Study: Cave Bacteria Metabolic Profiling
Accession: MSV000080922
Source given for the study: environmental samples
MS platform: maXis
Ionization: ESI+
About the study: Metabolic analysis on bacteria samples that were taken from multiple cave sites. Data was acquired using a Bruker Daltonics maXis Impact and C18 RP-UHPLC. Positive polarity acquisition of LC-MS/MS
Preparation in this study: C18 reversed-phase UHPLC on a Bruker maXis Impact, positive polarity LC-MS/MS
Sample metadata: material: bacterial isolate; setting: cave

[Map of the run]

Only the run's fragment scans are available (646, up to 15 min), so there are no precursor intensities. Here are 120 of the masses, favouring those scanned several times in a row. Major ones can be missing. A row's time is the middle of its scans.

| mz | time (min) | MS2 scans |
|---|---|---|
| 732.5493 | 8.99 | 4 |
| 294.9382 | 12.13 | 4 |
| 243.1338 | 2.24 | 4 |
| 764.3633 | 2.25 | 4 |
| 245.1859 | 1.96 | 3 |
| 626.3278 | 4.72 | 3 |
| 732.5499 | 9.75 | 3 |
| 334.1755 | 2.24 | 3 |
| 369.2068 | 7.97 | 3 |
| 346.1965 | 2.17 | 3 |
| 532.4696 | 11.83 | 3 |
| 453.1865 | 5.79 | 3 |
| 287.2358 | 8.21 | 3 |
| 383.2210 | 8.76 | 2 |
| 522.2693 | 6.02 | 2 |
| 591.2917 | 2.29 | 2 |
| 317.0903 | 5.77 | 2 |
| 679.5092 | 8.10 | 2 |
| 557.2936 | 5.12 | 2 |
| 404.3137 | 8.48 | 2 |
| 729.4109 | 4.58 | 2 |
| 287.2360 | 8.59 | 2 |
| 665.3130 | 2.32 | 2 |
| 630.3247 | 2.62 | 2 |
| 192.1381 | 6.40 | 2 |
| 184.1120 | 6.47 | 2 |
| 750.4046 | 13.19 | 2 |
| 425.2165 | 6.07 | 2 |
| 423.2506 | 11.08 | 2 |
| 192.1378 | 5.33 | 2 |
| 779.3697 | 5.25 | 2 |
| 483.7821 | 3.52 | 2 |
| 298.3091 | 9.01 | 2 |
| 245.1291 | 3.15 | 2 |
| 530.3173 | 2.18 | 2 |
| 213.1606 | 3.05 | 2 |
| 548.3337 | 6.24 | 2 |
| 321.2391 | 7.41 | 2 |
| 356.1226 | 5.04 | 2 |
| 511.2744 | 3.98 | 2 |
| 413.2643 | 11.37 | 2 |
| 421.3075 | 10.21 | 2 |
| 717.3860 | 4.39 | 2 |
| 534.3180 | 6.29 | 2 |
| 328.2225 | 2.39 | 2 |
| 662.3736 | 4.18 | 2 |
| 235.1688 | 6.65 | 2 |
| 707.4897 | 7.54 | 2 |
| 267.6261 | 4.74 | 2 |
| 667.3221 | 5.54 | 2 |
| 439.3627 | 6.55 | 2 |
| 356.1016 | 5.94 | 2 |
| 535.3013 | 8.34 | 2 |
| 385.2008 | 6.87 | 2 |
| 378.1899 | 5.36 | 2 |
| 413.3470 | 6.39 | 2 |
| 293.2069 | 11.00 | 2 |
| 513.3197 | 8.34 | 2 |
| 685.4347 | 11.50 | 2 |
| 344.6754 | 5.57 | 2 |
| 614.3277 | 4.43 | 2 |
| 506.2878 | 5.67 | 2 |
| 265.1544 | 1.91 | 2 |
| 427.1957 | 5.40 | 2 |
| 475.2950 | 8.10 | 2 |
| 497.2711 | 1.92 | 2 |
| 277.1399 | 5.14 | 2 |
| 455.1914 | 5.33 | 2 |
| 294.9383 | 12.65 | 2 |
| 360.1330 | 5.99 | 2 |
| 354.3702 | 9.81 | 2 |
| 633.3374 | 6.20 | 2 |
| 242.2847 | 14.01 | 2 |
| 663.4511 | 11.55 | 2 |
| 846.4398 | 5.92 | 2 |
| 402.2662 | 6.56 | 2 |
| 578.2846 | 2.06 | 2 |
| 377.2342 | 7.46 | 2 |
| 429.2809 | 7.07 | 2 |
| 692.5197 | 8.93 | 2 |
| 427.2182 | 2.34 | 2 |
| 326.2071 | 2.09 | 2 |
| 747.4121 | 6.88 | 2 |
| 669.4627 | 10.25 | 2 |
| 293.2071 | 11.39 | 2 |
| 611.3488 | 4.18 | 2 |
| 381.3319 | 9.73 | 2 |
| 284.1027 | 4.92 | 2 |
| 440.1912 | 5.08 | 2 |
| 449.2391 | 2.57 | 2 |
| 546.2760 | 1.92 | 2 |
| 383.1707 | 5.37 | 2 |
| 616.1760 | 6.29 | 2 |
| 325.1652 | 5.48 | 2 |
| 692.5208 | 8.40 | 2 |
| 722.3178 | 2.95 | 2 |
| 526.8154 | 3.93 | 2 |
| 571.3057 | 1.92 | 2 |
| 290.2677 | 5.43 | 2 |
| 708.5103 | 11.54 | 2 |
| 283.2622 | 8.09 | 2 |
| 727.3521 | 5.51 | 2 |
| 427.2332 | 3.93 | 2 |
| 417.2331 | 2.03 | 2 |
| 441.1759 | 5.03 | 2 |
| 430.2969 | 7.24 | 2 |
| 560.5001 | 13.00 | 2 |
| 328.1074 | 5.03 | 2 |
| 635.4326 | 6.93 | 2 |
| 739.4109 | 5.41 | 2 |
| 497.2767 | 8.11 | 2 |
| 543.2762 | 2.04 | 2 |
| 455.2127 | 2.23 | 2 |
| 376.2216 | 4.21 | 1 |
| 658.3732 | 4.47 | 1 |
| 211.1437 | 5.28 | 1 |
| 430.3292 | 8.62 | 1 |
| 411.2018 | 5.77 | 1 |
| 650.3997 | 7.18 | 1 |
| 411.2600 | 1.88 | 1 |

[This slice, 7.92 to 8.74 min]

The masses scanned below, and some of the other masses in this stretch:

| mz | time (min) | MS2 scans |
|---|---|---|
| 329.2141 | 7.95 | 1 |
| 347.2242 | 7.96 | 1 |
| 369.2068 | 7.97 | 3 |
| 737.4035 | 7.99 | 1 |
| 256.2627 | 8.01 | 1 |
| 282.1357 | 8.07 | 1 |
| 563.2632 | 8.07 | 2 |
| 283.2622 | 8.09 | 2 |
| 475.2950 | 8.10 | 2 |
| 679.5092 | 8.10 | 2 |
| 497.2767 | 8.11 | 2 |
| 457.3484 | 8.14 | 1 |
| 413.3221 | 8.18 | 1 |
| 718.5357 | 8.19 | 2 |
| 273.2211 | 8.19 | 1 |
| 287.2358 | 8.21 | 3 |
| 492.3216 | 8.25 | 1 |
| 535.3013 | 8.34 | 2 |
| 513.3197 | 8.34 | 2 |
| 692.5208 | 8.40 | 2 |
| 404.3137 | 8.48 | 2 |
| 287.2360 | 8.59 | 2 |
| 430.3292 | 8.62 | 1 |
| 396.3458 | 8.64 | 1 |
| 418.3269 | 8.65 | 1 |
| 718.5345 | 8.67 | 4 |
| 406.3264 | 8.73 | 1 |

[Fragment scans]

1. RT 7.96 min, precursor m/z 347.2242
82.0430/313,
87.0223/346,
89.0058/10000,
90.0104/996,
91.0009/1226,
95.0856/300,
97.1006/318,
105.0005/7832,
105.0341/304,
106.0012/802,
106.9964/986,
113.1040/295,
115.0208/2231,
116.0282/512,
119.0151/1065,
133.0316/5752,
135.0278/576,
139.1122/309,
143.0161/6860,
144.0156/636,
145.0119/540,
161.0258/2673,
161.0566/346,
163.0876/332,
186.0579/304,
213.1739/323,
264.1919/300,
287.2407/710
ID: Tentatively 3-(3-dodecoxy-3-oxopropyl)sulfanylpropanoic acid, CCCCCCCCCCCCOC(=O)CCSCCC(=O)O or a related isomer (C18H34O4S, [M+H]+).
Peak formulas, by exact mass:
  89.0058 = C3H5OS+
  91.0009 = C2H3O4+
  105.0005 = C3H5O2S+
  115.0208 = C5H7OS+
  119.0151 = C4H7O2S+
  133.0316 = C5H9O2S+
  135.0278 = C8H7S+
  143.0161 = C6H7O2S+
  161.0258 = C6H9O3S+

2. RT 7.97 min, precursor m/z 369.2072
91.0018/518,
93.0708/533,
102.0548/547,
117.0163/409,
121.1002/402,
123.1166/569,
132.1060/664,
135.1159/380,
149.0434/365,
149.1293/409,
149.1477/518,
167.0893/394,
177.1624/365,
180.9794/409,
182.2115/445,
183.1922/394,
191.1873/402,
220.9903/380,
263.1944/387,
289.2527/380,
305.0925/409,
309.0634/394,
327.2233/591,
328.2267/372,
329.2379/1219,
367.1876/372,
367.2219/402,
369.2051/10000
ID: Appears at about the same time as scan 1, and the two masses fit one molecule, C18H34O4S, as [M+H]+ there and [M+Na]+ here. That would make the ion C18H34NaO4S+.

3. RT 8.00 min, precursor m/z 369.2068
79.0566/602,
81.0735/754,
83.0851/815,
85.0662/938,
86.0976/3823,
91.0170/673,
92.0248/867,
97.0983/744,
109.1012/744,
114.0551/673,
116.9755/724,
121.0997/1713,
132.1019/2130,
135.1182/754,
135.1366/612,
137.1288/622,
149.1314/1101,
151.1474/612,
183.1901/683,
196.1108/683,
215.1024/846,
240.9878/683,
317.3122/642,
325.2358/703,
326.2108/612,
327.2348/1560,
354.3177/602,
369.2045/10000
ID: Comes out with scan 1, and together they fit one molecule, C18H34O4S, as [M+H]+ there and [M+Na]+ here. Going by this scan only: Low-mass fragments fit 135.1182 C10H15+, 86.0976 C5H12N+, 83.0851 C6H11+. No confident formula. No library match.

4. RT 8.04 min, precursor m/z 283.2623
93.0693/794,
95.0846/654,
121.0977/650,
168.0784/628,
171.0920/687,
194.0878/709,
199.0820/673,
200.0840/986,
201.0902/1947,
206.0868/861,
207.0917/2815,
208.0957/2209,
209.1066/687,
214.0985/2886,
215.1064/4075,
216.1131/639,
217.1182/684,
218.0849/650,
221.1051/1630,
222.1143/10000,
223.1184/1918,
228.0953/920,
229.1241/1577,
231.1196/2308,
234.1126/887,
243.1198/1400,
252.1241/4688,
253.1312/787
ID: Ion formula probably C18H35O2+. This scan alone may not settle the call. Some main peaks are unassigned, so the spectrum may be mixed.

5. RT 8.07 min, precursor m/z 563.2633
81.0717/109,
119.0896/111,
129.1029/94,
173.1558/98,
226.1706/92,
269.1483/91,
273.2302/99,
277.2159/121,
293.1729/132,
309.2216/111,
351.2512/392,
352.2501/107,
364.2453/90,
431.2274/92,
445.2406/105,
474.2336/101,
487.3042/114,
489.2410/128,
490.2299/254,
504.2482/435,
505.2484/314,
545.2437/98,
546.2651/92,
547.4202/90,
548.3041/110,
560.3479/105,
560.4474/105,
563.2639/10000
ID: Low-mass fragments fit 173.1558 C10H21O2+, 81.0717 C6H9+. No confident formula. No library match.

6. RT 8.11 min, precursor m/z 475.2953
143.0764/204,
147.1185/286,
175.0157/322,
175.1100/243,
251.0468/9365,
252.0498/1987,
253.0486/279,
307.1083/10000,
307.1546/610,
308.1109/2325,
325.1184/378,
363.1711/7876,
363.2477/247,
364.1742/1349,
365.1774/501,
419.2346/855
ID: C28H44O4P+; most likely C28H43O4P as [M+H]+. No structure assigned. Likely class: Organic phosphoric acids and derivatives.
Peak formulas, by exact mass:
  307.1083 = C16H20O4P+
  363.1711 = C20H28O4P+
  419.2346 = C24H36O4P+ loss of C4H8

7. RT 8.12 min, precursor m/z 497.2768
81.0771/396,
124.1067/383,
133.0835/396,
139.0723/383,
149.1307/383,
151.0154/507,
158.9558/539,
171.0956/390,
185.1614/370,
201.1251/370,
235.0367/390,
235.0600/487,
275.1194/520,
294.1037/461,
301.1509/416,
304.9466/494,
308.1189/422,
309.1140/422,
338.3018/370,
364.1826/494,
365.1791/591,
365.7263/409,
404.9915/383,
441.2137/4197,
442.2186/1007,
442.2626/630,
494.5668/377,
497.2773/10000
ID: Comes out with scan 6, and the two masses fit one molecule, C28H43O4P, as [M+H]+ there and [M+Na]+ here. Tentatively bis(2,4-ditert-butylphenyl) hydrogen phosphate, CC(C)(C)c1ccc(OP(=O)(O)Oc2ccc(C(C)(C)C)cc2C(C)(C)C)c(C(C)(C)C)c1 (C28H43O4P, [M+Na]+). Likely class: Organic phosphoric acids and derivatives. Another ion of the same compound would help confirm this.
Peak formulas, by exact mass:
  201.1251 = C12H18NaO+
  301.1509 = C13H27NaO4P+
  441.2137 = C24H35NaO4P+ loss of C4H8
  497.2773 = precursor

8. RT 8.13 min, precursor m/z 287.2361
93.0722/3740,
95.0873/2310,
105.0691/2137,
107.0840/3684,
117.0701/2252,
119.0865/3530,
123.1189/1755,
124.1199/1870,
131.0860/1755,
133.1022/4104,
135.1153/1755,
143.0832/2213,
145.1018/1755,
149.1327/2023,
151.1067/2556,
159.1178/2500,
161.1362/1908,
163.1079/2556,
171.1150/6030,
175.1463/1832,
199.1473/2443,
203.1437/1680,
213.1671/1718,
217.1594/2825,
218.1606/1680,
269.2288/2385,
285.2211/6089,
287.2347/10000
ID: The ion is C20H31O+.
Peak formulas, by exact mass:
  95.0873 = C7H11+
  105.0691 = C8H9+
  107.0840 = C8H11+
  117.0701 = C9H9+
  119.0865 = C9H11+
  131.0860 = C10H11+
  133.1022 = C10H13+
  135.1153 = C10H15+
  145.1018 = C11H13+
  149.1327 = C11H17+
  159.1178 = C12H15+
  171.1150 = C13H15+
  175.1463 = C13H19+
  199.1473 = C15H19+ loss of C5H12O
  203.1437 = C14H19O+ loss of C6H12
  217.1594 = C15H21O+ loss of C5H10
  269.2288 = C20H29+ loss of H2O
  287.2347 = precursor

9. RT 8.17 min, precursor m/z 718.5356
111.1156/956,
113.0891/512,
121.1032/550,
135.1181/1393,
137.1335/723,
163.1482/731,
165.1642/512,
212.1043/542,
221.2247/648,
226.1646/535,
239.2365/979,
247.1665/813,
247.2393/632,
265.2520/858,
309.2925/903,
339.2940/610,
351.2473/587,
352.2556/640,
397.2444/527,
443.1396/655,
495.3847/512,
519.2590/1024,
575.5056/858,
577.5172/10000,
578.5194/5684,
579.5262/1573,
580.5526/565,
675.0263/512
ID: [M+H]+ of PE 34:1, C39H76NO8P (rule-based lipid annotation). Sum composition; the individual chains are not resolved.
Peak formulas, by exact mass:
  111.1156 = C8H15+
  121.1032 = C9H13+
  135.1181 = C10H15+
  137.1335 = C10H17+
  163.1482 = C12H19+
  165.1642 = C12H21+
  212.1043 = C7H19NO4P+
  221.2247 = C16H29+
  239.2365 = C16H31O+
  247.2393 = C18H31+
  265.2520 = C18H33O+
  575.5056 = C37H67O4+
  577.5172 = C37H69O4+

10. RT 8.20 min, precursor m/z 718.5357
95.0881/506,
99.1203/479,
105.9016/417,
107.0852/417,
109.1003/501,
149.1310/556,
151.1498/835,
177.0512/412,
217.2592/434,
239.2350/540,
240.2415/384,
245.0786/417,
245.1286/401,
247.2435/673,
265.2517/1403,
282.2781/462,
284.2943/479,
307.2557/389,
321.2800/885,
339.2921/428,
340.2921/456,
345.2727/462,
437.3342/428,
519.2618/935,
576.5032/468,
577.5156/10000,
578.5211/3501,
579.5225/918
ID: Level 3: PE 34:1 | C39H76NO8P | [M+H]+.
Peak formulas, by exact mass:
  107.0852 = C8H11+
  109.1003 = C8H13+
  149.1310 = C11H17+
  151.1498 = C11H19+
  239.2350 = C16H31O+
  245.1286 = C12H22O3P+
  247.2435 = C18H31+
  265.2517 = C18H33O+
  282.2781 = C18H36NO+
  284.2943 = C18H38NO+
  321.2800 = C21H37O2+
  577.5156 = C37H69O4+

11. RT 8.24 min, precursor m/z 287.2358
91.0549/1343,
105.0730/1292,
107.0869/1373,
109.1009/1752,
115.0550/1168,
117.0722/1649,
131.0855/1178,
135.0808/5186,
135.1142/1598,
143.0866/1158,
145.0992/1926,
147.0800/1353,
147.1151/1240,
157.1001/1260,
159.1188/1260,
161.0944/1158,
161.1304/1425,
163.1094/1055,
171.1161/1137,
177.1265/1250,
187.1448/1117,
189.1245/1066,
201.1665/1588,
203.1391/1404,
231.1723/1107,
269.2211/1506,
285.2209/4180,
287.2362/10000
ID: The ion is C20H31O+.
Peak formulas, by exact mass:
  91.0549 = C7H7+
  107.0869 = C8H11+
  109.1009 = C8H13+
  115.0550 = C9H7+
  131.0855 = C10H11+
  135.0808 = C9H11O+
  143.0866 = C11H11+
  147.0800 = C10H11O+
  147.1151 = C11H15+
  157.1001 = C12H13+
  159.1188 = C12H15+
  161.0944 = C11H13O+
  171.1161 = C13H15+
  177.1265 = C12H17O+
  231.1723 = C16H23O+ loss of C4H8
  287.2362 = precursor

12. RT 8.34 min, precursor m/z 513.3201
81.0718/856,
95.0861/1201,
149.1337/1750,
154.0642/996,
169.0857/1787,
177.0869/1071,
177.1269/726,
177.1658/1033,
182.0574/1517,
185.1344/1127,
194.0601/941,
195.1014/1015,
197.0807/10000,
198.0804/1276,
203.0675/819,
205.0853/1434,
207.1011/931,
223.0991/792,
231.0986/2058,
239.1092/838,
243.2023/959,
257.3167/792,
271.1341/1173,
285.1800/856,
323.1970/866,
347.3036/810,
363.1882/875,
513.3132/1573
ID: Low-mass fragments fit 149.1337 C11H17+, 95.0861 C7H11+, 81.0718 C6H9+. No confident formula. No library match.

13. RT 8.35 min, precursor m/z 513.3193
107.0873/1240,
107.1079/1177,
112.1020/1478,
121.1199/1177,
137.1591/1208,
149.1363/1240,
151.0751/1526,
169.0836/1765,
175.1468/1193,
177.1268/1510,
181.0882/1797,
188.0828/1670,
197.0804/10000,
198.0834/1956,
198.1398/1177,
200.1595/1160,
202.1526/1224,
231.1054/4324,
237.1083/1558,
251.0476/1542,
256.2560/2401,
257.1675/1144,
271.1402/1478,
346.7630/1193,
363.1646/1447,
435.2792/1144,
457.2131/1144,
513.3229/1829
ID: Low-mass fragments fit 107.0873 C8H11+. No confident formula. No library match.

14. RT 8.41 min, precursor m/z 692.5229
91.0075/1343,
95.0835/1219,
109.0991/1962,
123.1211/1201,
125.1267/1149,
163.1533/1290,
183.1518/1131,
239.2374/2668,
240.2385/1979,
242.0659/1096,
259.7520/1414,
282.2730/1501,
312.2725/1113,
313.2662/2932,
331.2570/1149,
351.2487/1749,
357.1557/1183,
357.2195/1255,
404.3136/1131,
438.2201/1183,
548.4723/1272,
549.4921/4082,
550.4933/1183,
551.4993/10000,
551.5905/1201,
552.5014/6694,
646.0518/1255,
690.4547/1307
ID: [M+H]+ of PE 32:0, C37H74NO8P (rule-based lipid annotation).
Peak formulas, by exact mass:
  239.2374 = C16H31O+
  312.2725 = C22H34N+
  549.4921 = C35H65O4+
  552.5014 = C34H66NO4+

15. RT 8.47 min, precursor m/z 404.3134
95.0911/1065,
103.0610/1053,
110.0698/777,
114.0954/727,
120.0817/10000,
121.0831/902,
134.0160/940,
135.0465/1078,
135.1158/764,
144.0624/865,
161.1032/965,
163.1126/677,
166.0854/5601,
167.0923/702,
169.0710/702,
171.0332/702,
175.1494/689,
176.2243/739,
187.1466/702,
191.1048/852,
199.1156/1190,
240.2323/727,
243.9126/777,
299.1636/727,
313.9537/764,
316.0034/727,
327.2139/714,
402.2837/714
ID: Likely Phe-C16:0, CCCCCCCCCCCCCCCC(=O)NC(Cc1ccccc1)C(=O)O or a close isomer (C25H41NO3, [M+H]+). Likely class: Carboxylic acids and derivatives.
Possible structures for C25H41NO3 [M+H]+ (probability):
  Phe-C16:0, CCCCCCCCCCCCCCCC(=O)NC(Cc1ccccc1)C(=O)O: 46%
  other: 54%
Peak formulas, by exact mass:
  120.0817 = C8H10N+
  135.1158 = C10H15+
  163.1126 = C11H15O+
  166.0854 = C9H12NO2+
  175.1494 = C13H19+
  187.1466 = C14H19+
  191.1048 = C12H15O2+
  240.2323 = C15H30NO+

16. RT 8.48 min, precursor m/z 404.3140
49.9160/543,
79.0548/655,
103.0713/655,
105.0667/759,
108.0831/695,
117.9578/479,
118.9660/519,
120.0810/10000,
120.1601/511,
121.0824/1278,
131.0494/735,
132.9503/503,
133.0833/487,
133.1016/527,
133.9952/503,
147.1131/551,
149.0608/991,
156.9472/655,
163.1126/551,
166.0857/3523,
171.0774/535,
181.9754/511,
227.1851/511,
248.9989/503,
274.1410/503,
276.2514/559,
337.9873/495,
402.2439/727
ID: Likely Phe-C16:0, CCCCCCCCCCCCCCCC(=O)NC(Cc1ccccc1)C(=O)O or a close isomer (C25H41NO3, [M+H]+). Likely class: Carboxylic acids and derivatives.
Possible structures for C25H41NO3 [M+H]+ (probability):
  Phe-C16:0, CCCCCCCCCCCCCCCC(=O)NC(Cc1ccccc1)C(=O)O: 49%
  other: 51%
Peak formulas, by exact mass:
  79.0548 = C6H7+
  120.0810 = C8H10N+
  131.0494 = C9H7O+
  133.1016 = C10H13+
  149.0608 = C9H9O2+
  163.1126 = C11H15O+
  166.0857 = C9H12NO2+
  276.2514 = C15H34NO3+

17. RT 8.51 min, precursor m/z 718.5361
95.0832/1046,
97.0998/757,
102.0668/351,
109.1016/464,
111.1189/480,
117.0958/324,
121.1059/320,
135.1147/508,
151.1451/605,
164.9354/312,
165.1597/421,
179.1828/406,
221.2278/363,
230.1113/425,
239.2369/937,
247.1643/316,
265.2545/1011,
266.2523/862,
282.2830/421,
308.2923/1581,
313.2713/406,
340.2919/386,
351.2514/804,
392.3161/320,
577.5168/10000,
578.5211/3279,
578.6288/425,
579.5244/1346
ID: PE 34:1, C39H76NO8P, [M+H]+; phosphatidylethanolamine by its class-specific fragments.
Peak formulas, by exact mass:
  97.0998 = C7H13+
  109.1016 = C8H13+
  239.2369 = C16H31O+
  265.2545 = C18H33O+
  308.2923 = C20H38NO+
  313.2713 = C19H37O3+
  351.2514 = C21H35O4+
  577.5168 = C37H69O4+

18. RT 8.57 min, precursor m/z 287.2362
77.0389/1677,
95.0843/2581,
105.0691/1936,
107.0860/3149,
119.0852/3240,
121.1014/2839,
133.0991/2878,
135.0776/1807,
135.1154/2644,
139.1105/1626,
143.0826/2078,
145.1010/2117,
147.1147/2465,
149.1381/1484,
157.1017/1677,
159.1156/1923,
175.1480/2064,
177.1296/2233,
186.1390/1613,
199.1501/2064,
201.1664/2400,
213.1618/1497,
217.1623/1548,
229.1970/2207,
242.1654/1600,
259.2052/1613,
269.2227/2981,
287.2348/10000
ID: The ion is C20H31O+.
Possible structures for C20H30O [M+H]+ (probability):
  Kaurenal, C=C1CC23CCC4C(C)(C=O)CCCC4(C)C2CCC1C3: 7%
  C=C(C=CC1=C(C)CCCC1(C)C)CC=CC(C)=CCO: 5%
  other: 88%
Peak formulas, by exact mass:
  77.0389 = C6H5+
  95.0843 = C7H11+
  105.0691 = C8H9+
  107.0860 = C8H11+
  119.0852 = C9H11+
  121.1014 = C9H13+
  135.1154 = C10H15+
  139.1105 = C9H15O+
  145.1010 = C11H13+
  157.1017 = C12H13+
  159.1156 = C12H15+
  175.1480 = C13H19+
  177.1296 = C12H17O+
  199.1501 = C15H19+ loss of C5H12O
  213.1618 = C16H21+ loss of C4H10O
  229.1970 = C17H25+ loss of C3H6O
  259.2052 = C18H27O+ loss of C2H4
  287.2348 = precursor

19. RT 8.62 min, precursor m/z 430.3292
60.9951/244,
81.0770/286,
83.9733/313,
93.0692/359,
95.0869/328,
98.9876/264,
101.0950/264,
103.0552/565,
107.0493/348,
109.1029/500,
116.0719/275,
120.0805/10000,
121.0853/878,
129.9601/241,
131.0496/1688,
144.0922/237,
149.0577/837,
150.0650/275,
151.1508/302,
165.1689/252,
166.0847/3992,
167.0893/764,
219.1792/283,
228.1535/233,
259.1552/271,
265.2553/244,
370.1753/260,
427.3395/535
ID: C27H44NO3+; most likely C27H43NO3 as [M+H]+. No structure assigned. Likely class: Carboxylic acids and derivatives.
Peak formulas, by exact mass:
  103.0552 = C8H7+
  109.1029 = C8H13+
  120.0805 = C8H10N+
  131.0496 = C9H7O+
  166.0847 = C9H12NO2+

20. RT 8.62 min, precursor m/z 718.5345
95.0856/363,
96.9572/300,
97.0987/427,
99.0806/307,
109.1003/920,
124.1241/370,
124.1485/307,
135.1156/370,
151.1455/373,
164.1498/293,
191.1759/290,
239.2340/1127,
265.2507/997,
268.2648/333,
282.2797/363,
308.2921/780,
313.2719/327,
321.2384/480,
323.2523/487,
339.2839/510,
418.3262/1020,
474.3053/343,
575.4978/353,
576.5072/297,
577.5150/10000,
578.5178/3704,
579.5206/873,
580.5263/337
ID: Fragments are those of a phosphatidylethanolamine. Mass fits PE 34:1, C39H76NO8P, as [M+H]+.
Peak formulas, by exact mass:
  109.1003 = C8H13+
  265.2507 = C18H33O+
  308.2921 = C20H38NO+

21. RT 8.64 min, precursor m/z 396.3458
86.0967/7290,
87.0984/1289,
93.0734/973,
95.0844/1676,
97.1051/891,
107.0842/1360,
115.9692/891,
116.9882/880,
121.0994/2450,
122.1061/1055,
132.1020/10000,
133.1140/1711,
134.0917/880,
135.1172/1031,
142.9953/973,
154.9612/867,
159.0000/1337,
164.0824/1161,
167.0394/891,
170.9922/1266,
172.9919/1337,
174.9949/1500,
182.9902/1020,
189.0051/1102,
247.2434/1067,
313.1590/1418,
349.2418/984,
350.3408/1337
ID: A weak lead: FA 18:1 amide of leucine, C24H45NO3, [M+H]+.
Peak formulas, by exact mass:
  86.0967 = C5H12N+
  95.0844 = C7H11+
  107.0842 = C8H11+
  121.0994 = C9H13+
  132.1020 = C6H14NO2+
  135.1172 = C10H15+
  247.2434 = C18H31+
  350.3408 = C23H44NO+ loss of CH2O2

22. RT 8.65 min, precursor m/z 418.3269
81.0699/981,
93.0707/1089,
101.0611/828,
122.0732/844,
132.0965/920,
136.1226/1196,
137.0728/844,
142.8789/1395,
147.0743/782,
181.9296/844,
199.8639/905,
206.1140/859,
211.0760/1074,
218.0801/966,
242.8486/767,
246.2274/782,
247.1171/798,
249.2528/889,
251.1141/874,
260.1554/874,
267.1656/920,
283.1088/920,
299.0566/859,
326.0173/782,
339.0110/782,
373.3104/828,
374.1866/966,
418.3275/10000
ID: Elutes with scan 21, and the two masses fit one molecule, C24H45NO3, as [M+H]+ there and [M+Na]+ here. From this scan alone: Ion formula probably C26H44NO3+. This scan alone may not settle the call.

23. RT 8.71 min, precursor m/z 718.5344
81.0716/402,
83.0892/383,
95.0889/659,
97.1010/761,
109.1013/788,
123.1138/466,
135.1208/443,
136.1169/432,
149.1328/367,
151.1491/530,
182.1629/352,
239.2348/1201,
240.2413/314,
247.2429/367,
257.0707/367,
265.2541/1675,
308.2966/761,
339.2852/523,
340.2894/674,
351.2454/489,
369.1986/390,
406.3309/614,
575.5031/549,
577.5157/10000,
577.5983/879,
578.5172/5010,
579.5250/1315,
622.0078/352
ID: PE 34:1, C39H76NO8P, [M+H]+; phosphatidylethanolamine by its class-specific fragments.
Peak formulas, by exact mass:
  81.0716 = C6H9+
  97.1010 = C7H13+
  109.1013 = C8H13+
  151.1491 = C11H19+
  239.2348 = C16H31O+
  265.2541 = C18H33O+
  308.2966 = C20H38NO+
  406.3309 = C25H44NO3+
  575.5031 = C37H67O4+
  577.5157 = C37H69O4+
  578.5172 = C36H68NO4+

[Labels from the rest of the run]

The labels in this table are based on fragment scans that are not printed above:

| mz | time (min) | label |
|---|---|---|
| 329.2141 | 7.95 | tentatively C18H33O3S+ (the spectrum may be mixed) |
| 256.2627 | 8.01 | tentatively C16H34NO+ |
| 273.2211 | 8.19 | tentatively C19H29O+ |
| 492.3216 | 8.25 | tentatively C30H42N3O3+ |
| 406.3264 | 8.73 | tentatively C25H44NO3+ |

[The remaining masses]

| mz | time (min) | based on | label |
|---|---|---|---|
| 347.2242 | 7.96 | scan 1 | tentatively 3-(3-dodecoxy-3-oxopropyl)sulfanylpropanoic acid or an isomer, C18H34O4S [M+H]+, usually a lab contaminant |
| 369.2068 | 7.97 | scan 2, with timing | probably [M+Na]+ of the molecule that gives 347.2242 (C18H34O4S), usually a lab contaminant |
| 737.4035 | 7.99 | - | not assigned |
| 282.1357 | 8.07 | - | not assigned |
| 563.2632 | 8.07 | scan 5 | not assigned |
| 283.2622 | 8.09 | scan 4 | tentatively C18H35O2+ (the spectrum may be mixed) |
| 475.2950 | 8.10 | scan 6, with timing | probably [M+H]+ of the molecule that gives 497.2767 (C28H43O4P), usually a lab contaminant |
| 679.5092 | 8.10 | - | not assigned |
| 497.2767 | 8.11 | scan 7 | tentatively bis(2,4-ditert-butylphenyl) hydrogen phosphate, C28H43O4P [M+Na]+, usually a lab contaminant |
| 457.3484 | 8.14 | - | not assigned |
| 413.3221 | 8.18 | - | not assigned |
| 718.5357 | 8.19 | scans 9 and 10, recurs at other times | PE 34:1, C39H76NO8P [M+H]+ (perhaps background, or a peak's tail) |
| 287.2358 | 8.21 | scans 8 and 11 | C20H31O+ |
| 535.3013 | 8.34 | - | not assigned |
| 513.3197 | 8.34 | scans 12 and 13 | not assigned |
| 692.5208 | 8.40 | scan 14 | PE 32:0, C37H74NO8P [M+H]+ |
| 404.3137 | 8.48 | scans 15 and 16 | likely Phe-C16:0 or an isomer, C25H41NO3 [M+H]+ |
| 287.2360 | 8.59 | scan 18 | C20H31O+ |
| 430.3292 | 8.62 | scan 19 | probably C27H43NO3 [M+H]+ |
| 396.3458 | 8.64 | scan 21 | tentatively FA 18:1 amide of leucine, C24H45NO3 [M+H]+ |
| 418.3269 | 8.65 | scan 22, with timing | tentatively C26H44NO3+, though it may just be [M+Na]+ of the molecule that gives 396.3458 (tentatively FA 18:1 amide of leucine) |
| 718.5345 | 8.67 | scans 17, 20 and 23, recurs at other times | PE 34:1, C39H76NO8P [M+H]+ (perhaps background, or a peak's tail) |

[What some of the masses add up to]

- At 7.96 min, 2 masses probably come from one molecule, tentatively 3-(3-dodecoxy-3-oxopropyl)sulfanylpropanoic acid or an isomer (C18H34O4S), usually a lab contaminant: 347.2242 [M+H]+ and 369.2068 [M+Na]+.
- At 8.11 min, 2 masses probably come from one molecule, tentatively bis(2,4-ditert-butylphenyl) hydrogen phosphate (C28H43O4P), usually a lab contaminant: 497.2767 [M+Na]+ and 475.2950 [M+H]+.